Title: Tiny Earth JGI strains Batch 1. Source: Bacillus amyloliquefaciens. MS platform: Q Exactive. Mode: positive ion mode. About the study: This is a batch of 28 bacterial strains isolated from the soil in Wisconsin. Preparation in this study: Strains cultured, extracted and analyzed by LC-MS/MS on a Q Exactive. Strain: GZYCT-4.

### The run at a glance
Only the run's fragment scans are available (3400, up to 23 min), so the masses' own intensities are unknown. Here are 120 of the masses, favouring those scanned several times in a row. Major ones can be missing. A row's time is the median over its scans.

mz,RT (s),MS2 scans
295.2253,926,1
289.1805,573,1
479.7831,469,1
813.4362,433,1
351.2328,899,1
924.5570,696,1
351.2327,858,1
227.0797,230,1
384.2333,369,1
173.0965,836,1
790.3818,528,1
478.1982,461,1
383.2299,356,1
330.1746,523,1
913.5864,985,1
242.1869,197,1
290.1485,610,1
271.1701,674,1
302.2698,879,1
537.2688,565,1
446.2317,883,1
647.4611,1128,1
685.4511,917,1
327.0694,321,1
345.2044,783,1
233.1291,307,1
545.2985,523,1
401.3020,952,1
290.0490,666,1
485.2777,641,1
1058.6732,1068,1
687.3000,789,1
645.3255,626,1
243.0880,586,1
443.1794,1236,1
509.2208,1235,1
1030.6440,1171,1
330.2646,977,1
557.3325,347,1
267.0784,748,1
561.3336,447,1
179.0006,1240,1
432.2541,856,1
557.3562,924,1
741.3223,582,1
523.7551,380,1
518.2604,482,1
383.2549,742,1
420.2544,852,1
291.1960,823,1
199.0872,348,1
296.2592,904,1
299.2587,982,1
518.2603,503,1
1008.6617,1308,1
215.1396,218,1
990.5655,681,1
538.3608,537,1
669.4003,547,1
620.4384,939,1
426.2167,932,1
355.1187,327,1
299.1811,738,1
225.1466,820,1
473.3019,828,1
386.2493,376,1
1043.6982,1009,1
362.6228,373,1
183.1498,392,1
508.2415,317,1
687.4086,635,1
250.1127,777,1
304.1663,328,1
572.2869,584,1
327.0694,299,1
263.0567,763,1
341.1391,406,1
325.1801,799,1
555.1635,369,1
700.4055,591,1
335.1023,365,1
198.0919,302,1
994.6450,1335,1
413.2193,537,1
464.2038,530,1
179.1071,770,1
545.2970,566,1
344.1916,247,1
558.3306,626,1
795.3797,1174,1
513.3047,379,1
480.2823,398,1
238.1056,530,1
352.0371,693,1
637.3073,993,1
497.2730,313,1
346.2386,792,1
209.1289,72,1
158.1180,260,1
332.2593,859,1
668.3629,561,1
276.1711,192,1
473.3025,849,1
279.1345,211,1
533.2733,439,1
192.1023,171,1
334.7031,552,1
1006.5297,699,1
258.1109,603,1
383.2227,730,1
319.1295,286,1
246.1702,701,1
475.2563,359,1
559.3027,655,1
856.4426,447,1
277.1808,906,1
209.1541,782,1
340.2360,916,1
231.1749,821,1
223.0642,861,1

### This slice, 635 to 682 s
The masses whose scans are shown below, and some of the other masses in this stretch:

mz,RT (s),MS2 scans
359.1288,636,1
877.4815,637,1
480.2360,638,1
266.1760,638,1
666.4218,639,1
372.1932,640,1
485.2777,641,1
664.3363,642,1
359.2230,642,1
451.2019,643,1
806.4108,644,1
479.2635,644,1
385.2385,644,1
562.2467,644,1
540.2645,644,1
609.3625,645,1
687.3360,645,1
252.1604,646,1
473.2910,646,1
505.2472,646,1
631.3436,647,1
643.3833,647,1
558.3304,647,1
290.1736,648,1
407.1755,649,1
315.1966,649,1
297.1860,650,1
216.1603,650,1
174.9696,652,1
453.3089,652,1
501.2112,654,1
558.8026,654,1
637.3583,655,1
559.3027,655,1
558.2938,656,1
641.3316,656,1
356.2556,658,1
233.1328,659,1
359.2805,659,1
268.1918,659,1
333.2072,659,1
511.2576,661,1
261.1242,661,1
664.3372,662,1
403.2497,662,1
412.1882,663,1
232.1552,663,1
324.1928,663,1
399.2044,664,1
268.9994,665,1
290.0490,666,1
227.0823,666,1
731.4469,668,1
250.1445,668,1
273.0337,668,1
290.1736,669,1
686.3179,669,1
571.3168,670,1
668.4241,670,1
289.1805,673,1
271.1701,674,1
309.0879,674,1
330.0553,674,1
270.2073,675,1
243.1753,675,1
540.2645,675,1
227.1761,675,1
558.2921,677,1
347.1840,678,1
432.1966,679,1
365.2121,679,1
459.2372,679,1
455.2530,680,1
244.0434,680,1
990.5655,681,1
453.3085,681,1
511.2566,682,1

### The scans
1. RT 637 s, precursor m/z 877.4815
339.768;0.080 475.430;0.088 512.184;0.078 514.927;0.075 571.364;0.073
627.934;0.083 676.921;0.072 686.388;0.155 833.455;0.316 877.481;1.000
C43H66N8NaO10+; most likely C43H66N8O10 as [M+Na]+. No structure assigned. This scan alone may not settle the call. Confidence 0.87.
Ranked candidates for C43H66N8O10 [M+Na]+: CC(C)C(NC(=O)C(NC(=O)C1CCCN1C(=O)C(N)C(C)O)C(C)C)C(=O)NC(C(=O)N1CCCC1C(=O)N1CCCC1C(=O)NC(Cc1ccccc1)C(=O)O)C(C)C, p=0.39; other, p=0.61
Peak assignments: 877.481 C43H66N8NaO10+ (precursor); 833.455 C41H62N8NaO9+; 512.184 C18H29N6NaO10+•

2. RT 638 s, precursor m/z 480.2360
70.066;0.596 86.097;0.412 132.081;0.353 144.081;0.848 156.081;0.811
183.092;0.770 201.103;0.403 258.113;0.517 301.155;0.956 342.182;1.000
C23H34N3O8+; most likely C23H33N3O8 as [M+H]+. No structure assigned. Confidence 0.96.
Peak assignments: 342.182 C19H24N3O3+; 301.155 C17H21N2O3+; 258.113 C15H16NO3+; 201.103 C12H13N2O+; 183.092 C12H11N2+; 156.081 C11H10N+; 144.081 C10H10N+; 132.081 C9H10N+; 86.097 C5H12N+; 70.066 C4H8N+

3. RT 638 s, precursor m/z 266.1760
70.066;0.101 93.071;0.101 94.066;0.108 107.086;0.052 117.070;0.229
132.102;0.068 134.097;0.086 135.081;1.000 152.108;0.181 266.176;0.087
Composition C15H24NO3+; not identified further. Confidence 1.00.
Peak assignments: 266.176 C15H24NO3+ (precursor); 152.108 C9H14NO+; 135.081 C9H11O+; 134.097 C9H12N+; 132.102 C6H14NO2+; 117.070 C9H9+; 107.086 C8H11+; 94.066 C6H8N+; 93.071 C7H9+; 70.066 C4H8N+

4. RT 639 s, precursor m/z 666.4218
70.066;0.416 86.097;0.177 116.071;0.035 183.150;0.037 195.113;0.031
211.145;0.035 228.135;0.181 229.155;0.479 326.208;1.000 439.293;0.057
C32H56N7O8+; most likely C32H55N7O8 as [M+H]+. No structure assigned. Confidence 0.97. Likely class: Polypeptides.
Peak assignments: 439.293 C22H39N4O5+; 326.208 C16H28N3O4+; 229.155 C11H21N2O3+; 228.135 C10H18N3O3+; 86.097 C5H12N+; 70.066 C4H8N+

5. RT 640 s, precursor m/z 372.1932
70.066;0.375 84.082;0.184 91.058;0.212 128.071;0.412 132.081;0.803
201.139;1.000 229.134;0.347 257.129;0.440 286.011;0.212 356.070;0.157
C20H26N3O4+; most likely C20H25N3O4 as [M+H]+. No structure assigned. Confidence 0.86.
Ranked candidates for C20H25N3O4 [M+H]+: O=C(O)C1CCCN1C(=O)C(Cc1ccccc1)N1CN2CCCC2C1=O (in silico), p=0.10; other, p=0.90
Peak assignments: 257.129 C15H17N2O2+; 229.134 C14H17N2O+; 201.139 C13H17N2+; 132.081 C9H10N+; 128.071 C6H10NO2+; 84.082 C5H10N+; 70.066 C4H8N+

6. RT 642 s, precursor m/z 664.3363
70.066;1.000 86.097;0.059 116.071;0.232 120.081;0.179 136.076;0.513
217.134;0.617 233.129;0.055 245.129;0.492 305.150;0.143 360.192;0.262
C35H46N5O8+; most likely C35H45N5O8 as [M+H]+. No structure assigned. Confidence 0.98. Likely class: Carboxylic acids and derivatives.
Ranked candidates for C35H45N5O8 [M+H]+: CC(=O)NC(C(=O)NC(Cc1ccc(O)cc1)C(=O)N1CCCC1C(=O)NC(Cc1ccccc1)C(=O)N1CCCC1C(=O)O)C(C)C (in silico), p=0.13; other, p=0.87
Peak assignments: 305.150 C16H21N2O4+; 245.129 C14H17N2O2+; 233.129 C13H17N2O2+; 217.134 C13H17N2O+; 136.076 C8H10NO+; 120.081 C8H10N+; 116.071 C5H10NO2+; 86.097 C5H12N+; 70.066 C4H8N+

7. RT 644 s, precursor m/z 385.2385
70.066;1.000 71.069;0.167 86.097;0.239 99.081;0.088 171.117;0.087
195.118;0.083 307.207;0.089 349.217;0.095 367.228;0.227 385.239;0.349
Mass differences fit H2O to 367.228. Low-mass fragments fit 171.117 C13H15+, 99.081 C6H11O+, 86.097 C5H12N+. Commonly read as 86.097 (leucine or isoleucine immonium), though other structures fit.

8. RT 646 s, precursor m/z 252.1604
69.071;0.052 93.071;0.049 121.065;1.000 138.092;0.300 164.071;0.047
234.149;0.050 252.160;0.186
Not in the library, but it fragments like 3-hydroxypentanoyl tyramine (CCC(O)CC(=O)NCCc1ccc(O)cc1) offset by +14.0157 = +CH2. 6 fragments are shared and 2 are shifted. Likely C14H21NO3, observed as [M+H]+. Suggests one more CH2 (methylated form or homolog).
Peak assignments: 252.160 C14H22NO3+ (precursor); 234.149 C14H20NO2+; 164.071 C9H10NO2+; 138.092 C8H12NO+; 121.065 C8H9O+; 93.071 C7H9+; 69.071 C5H9+

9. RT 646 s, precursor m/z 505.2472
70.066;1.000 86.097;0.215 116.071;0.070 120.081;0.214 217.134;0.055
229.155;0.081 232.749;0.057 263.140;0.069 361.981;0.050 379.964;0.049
Low-mass fragments fit 120.081 C8H10N+, 116.071 C5H10NO2+, 86.097 C5H12N+. Commonly read as 120.081 (phenylalanine immonium), 86.097 (leucine or isoleucine immonium), though other structures fit.

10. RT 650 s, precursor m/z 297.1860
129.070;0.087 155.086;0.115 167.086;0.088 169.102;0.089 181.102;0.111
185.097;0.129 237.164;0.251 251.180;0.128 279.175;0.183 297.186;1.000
Composition C20H25O2+; not identified further. Confidence 1.00.
Peak assignments: 297.186 C20H25O2+ (precursor); 279.175 C20H23O+; 251.180 C19H23+; 237.164 C18H21+; 185.097 C13H13O+; 181.102 C14H13+; 169.102 C13H13+; 167.086 C13H11+; 155.086 C12H11+; 129.070 C10H9+

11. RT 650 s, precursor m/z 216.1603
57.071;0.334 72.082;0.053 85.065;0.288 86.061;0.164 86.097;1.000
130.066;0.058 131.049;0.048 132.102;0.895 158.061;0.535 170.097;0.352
C11H22NO3+; most likely C11H21NO3 as [M+H]+. No structure assigned. Confidence 0.94. Likely class: Carboxylic acids and derivatives.
Peak assignments: 132.102 C6H14NO2+; 86.097 C5H12N+; 86.061 C4H8NO+; 85.065 C5H9O+; 72.082 C4H10N+; 57.071 C4H9+

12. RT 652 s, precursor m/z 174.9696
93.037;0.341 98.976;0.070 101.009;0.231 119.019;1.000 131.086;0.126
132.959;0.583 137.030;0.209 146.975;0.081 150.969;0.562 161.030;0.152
Likely iron adduct ion: FeC4H7O4+. Confidence 0.69.

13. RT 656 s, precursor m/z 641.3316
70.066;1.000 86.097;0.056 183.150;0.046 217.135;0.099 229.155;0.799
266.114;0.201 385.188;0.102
C32H45N6O8+; most likely C32H44N6O8 as [M+H]+. No structure assigned. Confidence 0.91.
Peak assignments: 266.114 C12H16N3O4+; 229.155 C11H21N2O3+; 217.135 C13H17N2O+; 183.150 C10H19N2O+; 86.097 C5H12N+; 70.066 C4H8N+

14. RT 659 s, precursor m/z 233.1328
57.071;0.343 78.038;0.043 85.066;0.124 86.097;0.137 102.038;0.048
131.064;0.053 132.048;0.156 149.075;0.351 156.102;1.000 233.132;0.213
C10H21N2O2S+; most likely C10H20N2O2S as [M+H]+. No structure assigned. Confidence 0.99.
Ranked candidates for C10H20N2O2S [M+H]+: CCC(C)C(=O)NCCC(=O)NCCS (in silico), p=0.15; other, p=0.85
Peak assignments: 233.132 C10H21N2O2S+ (precursor); 156.102 C8H14NO2+; 149.075 C5H13N2OS+; 132.048 C5H10NOS+; 131.064 C5H11N2S+; 102.038 C4H8NS+; 86.097 C5H12N+; 85.066 C5H9O+; 78.038 C2H8NS+; 57.071 C4H9+

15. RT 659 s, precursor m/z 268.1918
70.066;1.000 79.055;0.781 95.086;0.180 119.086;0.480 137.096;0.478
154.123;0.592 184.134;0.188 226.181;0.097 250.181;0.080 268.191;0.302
Composition C15H26NO3+; not identified further. Confidence 1.00.
Peak assignments: 268.191 C15H26NO3+ (precursor); 250.181 C15H24NO2+; 226.181 C13H24NO2+; 184.134 C10H18NO2+; 154.123 C9H16NO+; 137.096 C9H13O+; 119.086 C9H11+; 95.086 C7H11+; 79.055 C6H7+; 70.066 C4H8N+

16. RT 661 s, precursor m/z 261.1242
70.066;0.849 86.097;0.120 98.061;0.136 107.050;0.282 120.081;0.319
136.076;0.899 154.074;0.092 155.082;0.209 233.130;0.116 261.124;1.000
Composition C14H17N2O3+; not identified further. Confidence 1.00.
Peak assignments: 261.124 C14H17N2O3+ (precursor); 233.130 C13H17N2O2+; 155.082 C7H11N2O2+; 154.074 C7H10N2O2+•; 136.076 C8H10NO+; 120.081 C8H10N+; 107.050 C7H7O+; 98.061 C5H8NO+; 86.097 C5H12N+; 70.066 C4H8N+

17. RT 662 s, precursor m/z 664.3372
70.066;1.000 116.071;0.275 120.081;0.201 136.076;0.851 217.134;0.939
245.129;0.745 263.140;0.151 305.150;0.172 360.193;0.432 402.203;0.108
C35H46N5O8+; most likely C35H45N5O8 as [M+H]+. No structure assigned. Confidence 0.99.
Ranked candidates for C35H45N5O8 [M+H]+: CC(=O)NC(C(=O)NC(Cc1ccc(O)cc1)C(=O)N1CCCC1C(=O)NC(Cc1ccccc1)C(=O)N1CCCC1C(=O)O)C(C)C (in silico), p=0.13; other, p=0.87
Peak assignments: 402.203 C21H28N3O5+; 360.193 C19H26N3O4+; 305.150 C16H21N2O4+; 263.140 C14H19N2O3+; 245.129 C14H17N2O2+; 217.134 C13H17N2O+; 136.076 C8H10NO+; 120.081 C8H10N+; 116.071 C5H10NO2+; 70.066 C4H8N+

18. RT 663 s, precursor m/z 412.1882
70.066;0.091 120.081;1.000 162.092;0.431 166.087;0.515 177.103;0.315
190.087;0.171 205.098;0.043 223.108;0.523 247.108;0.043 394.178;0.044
C22H26N3O5+; most likely C22H25N3O5 as [M+H]+. No structure assigned. Confidence 1.00.
Ranked candidates for C22H25N3O5 [M+H]+: CC(=O)NC(Cc1ccccc1)C(=O)NCC(=O)NC(Cc1ccccc1)C(=O)O (in silico), p=0.22; other, p=0.78
Peak assignments: 394.178 C22H24N3O4+; 247.108 C13H15N2O3+; 223.108 C11H15N2O3+; 205.098 C11H13N2O2+; 190.087 C11H12NO2+; 177.103 C10H13N2O+; 166.087 C9H12NO2+; 162.092 C10H12NO+; 120.081 C8H10N+; 70.066 C4H8N+

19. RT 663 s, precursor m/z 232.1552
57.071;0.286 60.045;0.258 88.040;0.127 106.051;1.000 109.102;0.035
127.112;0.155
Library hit: Ser-C8:0; C11H21NO4; [M+H]+; CCCCCCCC(=O)NC(CO)C(=O)O.
Peak assignments: 127.112 C8H15O+ (*C(=O)CCCCCCC); 109.102 C8H13+; 106.051 C3H8NO3+; 88.040 C3H6NO2+; 60.045 C2H6NO+; 57.071 C4H9+ (*CCCC)

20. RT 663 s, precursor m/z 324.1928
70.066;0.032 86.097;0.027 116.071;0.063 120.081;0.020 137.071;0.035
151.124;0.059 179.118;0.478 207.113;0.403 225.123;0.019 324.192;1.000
C16H26N3O4+; most likely C16H25N3O4 as [M+H]+. No structure assigned. Confidence 0.74. Likely class: Carboxylic acids and derivatives.
Peak assignments: 324.192 C16H26N3O4+ (precursor); 207.113 C11H15N2O2+; 179.118 C10H15N2O+; 151.124 C9H15N2+; 137.071 C7H9N2O+; 120.081 C8H10N+; 116.071 C5H10NO2+; 86.097 C5H12N+; 70.066 C4H8N+

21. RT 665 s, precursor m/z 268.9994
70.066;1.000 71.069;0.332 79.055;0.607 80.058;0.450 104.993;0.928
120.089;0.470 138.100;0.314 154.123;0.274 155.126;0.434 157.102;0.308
Unknown.

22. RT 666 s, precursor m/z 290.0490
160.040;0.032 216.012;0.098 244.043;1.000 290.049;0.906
C14H12NO4S+; most likely C14H11NO4S as [M+H]+. No structure assigned. Confidence 0.85.
Peak assignments: 290.049 C14H12NO4S+ (precursor); 244.043 C13H10NO2S+; 216.012 C11H6NO2S+

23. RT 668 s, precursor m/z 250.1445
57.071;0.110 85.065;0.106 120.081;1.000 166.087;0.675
Composition C14H20NO3+; not identified further. Confidence 1.00.
Peak assignments: 166.087 C9H12NO2+; 120.081 C8H10N+; 85.065 C5H9O+; 57.071 C4H9+

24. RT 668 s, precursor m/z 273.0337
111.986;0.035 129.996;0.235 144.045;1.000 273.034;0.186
Composition C13H9N2O3S+; not identified further. Confidence 1.00.
Peak assignments: 273.034 C13H9N2O3S+ (precursor); 144.045 C9H6NO+; 129.996 C4H4NO2S+

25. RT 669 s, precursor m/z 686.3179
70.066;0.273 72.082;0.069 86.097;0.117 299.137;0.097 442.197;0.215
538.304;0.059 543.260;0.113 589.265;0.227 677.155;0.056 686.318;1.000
C35H45N5NaO8+; most likely C35H45N5O8 as [M+Na]+. No structure assigned. Another ion of the same compound would help confirm this. Confidence 0.92.
Peak assignments: 686.318 C35H45N5NaO8+ (precursor); 589.265 C30H38N4NaO7+; 543.260 C29H36N4NaO5+; 538.304 C29H40N5O5+; 442.197 C21H29N3NaO6+; 86.097 C5H12N+; 72.082 C4H10N+; 70.066 C4H8N+

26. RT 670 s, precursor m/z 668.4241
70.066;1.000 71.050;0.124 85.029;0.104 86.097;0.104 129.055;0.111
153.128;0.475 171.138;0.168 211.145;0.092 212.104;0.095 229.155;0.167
Composition C32H62NO13+; not identified further. This scan alone may not settle the call. Confidence 0.92.
Peak assignments: 171.138 C10H19O2+; 153.128 C10H17O+; 129.055 C6H9O3+; 85.029 C4H5O2+; 71.050 C4H7O+

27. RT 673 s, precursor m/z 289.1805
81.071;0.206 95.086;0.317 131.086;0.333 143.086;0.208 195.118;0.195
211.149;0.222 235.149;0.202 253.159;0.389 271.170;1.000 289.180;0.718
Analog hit: 12,15-dihydroxy-7-methyl-8-oxabicyclo[11.3.0]hexadeca-2,10-dien-9-one | CC1CCCC=CC2CC(O)CC2C(O)C=CC(=O)O1 | [M+H-H2O]+ | delta +26.0157 | +C2H2. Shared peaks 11, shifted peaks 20. That gives C18H25O3+. The formula is firmer than the structure.
Peak assignments: 289.180 C18H25O3+ (precursor); 271.170 C18H23O2+; 253.159 C18H21O+; 235.149 C18H19+; 211.149 C16H19+; 143.086 C11H11+; 131.086 C10H11+; 95.086 C7H11+; 81.071 C6H9+

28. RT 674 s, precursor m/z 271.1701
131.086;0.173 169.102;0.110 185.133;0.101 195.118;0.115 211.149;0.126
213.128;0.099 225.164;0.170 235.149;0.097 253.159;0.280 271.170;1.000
Composition C18H23O2+; not identified further. Confidence 1.00.
Peak assignments: 271.170 C18H23O2+ (precursor); 253.159 C18H21O+; 235.149 C18H19+; 225.164 C17H21+; 213.128 C15H17O+; 211.149 C16H19+; 195.118 C15H15+; 185.133 C14H17+; 169.102 C13H13+; 131.086 C10H11+

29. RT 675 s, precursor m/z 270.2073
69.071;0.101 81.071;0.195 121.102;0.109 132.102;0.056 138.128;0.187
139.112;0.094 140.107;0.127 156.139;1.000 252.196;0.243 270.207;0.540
Composition C15H28NO3+; not identified further. Confidence 1.00.
Peak assignments: 270.207 C15H28NO3+ (precursor); 252.196 C15H26NO2+; 156.139 C9H18NO+; 140.107 C8H14NO+; 139.112 C9H15O+; 138.128 C9H16N+; 132.102 C6H14NO2+; 121.102 C9H13+; 81.071 C6H9+; 69.071 C5H9+

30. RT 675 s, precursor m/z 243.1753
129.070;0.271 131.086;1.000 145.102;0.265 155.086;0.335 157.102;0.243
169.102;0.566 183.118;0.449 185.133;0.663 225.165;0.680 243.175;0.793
Composition C17H23O+; not identified further. Confidence 1.00.
Peak assignments: 243.175 C17H23O+ (precursor); 225.165 C17H21+; 185.133 C14H17+; 183.118 C14H15+; 169.102 C13H13+; 157.102 C12H13+; 155.086 C12H11+; 145.102 C11H13+; 131.086 C10H11+; 129.070 C10H9+

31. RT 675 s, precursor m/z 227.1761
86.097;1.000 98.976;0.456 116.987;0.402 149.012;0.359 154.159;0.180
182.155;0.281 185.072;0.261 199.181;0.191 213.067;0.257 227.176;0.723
Composition C12H23N2O2+; not identified further.

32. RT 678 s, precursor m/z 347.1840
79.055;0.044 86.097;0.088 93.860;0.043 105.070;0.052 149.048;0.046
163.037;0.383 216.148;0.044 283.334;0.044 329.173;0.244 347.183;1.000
Mass differences fit H2O to 329.173. Low-mass fragments fit 105.070 C8H9+, 86.097 C5H12N+, 79.055 C6H7+. Commonly read as 86.097 (leucine or isoleucine immonium), though other structures fit.

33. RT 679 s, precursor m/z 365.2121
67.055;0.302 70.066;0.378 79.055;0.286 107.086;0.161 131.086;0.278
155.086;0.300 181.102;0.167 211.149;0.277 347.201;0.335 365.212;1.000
Mass differences fit H2O to 347.201. Low-mass fragments fit 155.086 C12H11+, 131.086 C10H11+, 107.086 C8H11+.

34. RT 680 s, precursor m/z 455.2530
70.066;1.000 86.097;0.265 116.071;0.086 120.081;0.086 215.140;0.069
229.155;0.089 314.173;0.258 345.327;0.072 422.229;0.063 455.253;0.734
C21H35N4O7+; most likely C21H34N4O7 as [M+H]+. No structure assigned. Confidence 0.94.
Peak assignments: 455.253 C21H35N4O7+ (precursor); 229.155 C11H21N2O3+; 215.140 C10H19N2O3+; 120.081 C8H10N+; 116.071 C5H10NO2+; 86.097 C5H12N+; 70.066 C4H8N+

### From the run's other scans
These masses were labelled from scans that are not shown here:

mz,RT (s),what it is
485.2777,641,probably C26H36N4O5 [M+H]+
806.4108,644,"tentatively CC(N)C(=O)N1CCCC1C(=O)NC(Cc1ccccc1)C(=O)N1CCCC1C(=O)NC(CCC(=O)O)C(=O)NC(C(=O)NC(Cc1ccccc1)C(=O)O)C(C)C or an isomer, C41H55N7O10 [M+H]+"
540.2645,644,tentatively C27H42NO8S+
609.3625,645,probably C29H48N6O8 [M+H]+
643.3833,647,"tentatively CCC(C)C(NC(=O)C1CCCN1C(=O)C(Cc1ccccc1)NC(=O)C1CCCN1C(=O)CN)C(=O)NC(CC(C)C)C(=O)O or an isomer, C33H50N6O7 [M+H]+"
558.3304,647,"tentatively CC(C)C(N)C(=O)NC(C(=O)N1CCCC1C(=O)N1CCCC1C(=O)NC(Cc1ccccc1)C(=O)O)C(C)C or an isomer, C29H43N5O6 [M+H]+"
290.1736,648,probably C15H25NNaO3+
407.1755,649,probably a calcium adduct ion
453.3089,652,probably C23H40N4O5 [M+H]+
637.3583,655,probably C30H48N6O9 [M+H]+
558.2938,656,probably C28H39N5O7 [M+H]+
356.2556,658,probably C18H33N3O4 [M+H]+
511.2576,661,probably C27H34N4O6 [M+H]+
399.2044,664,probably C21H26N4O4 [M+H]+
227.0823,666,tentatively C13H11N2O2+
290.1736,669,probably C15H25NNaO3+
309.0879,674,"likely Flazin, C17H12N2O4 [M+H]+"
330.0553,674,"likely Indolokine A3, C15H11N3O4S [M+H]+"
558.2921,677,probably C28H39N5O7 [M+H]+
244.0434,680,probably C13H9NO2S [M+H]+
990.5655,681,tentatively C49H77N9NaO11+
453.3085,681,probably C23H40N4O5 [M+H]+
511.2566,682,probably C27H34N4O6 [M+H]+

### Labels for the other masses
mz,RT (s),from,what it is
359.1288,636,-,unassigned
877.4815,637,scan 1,probably C43H66N8O10 [M+Na]+
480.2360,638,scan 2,probably C23H33N3O8 [M+H]+
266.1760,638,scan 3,C15H24NO3+
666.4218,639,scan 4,probably C32H55N7O8 [M+H]+
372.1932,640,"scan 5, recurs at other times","probably C20H25N3O4 [M+H]+ (perhaps background, or a peak's tail)"
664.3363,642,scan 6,probably C35H45N5O8 [M+H]+
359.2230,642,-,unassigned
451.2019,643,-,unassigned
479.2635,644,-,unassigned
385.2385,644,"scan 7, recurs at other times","unassigned (perhaps background, or a peak's tail)"
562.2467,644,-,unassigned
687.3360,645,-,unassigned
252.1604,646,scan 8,probably C14H21NO3 [M+H]+
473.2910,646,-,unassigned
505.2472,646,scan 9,unassigned
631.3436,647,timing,probably [M+Na]+ of the molecule that gives 609.3625 (C29H48N6O8)
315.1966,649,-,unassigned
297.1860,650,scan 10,C20H25O2+
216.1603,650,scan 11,probably C11H21NO3 [M+H]+
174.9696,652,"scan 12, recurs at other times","probably an iron adduct ion (perhaps background, or a peak's tail)"
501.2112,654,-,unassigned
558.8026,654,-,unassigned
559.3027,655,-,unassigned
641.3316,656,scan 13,probably C32H44N6O8 [M+H]+
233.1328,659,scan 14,probably C10H20N2O2S [M+H]+
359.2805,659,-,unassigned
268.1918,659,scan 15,C15H26NO3+
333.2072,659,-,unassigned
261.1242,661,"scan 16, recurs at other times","C14H17N2O3+ (perhaps background, or a peak's tail)"
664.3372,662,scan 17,probably C35H45N5O8 [M+H]+
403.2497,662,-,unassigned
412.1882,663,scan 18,probably C22H25N3O5 [M+H]+
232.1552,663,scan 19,"putatively Ser-C8:0, C11H21NO4 [M+H]+"
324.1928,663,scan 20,probably C16H25N3O4 [M+H]+
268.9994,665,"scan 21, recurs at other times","unassigned (perhaps background, or a peak's tail)"
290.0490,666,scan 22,probably C14H11NO4S [M+H]+
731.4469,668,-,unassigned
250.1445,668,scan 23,C14H20NO3+
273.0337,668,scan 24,C13H9N2O3S+
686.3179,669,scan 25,probably C35H45N5O8 [M+Na]+
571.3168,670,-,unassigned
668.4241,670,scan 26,probably C32H62NO13+
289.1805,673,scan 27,C18H25O3+
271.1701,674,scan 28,C18H23O2+
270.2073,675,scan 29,C15H28NO3+
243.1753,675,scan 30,C17H23O+
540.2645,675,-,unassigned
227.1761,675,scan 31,probably C12H23N2O2+
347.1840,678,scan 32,unassigned
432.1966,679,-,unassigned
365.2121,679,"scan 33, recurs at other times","unassigned (perhaps background, or a peak's tail)"
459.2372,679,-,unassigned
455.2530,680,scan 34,probably C21H34N4O7 [M+H]+

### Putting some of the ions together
- At 645 s, 2 masses probably come from one molecule, C29H48N6O8: 609.3625 [M+H]+ and 631.3436 [M+Na]+.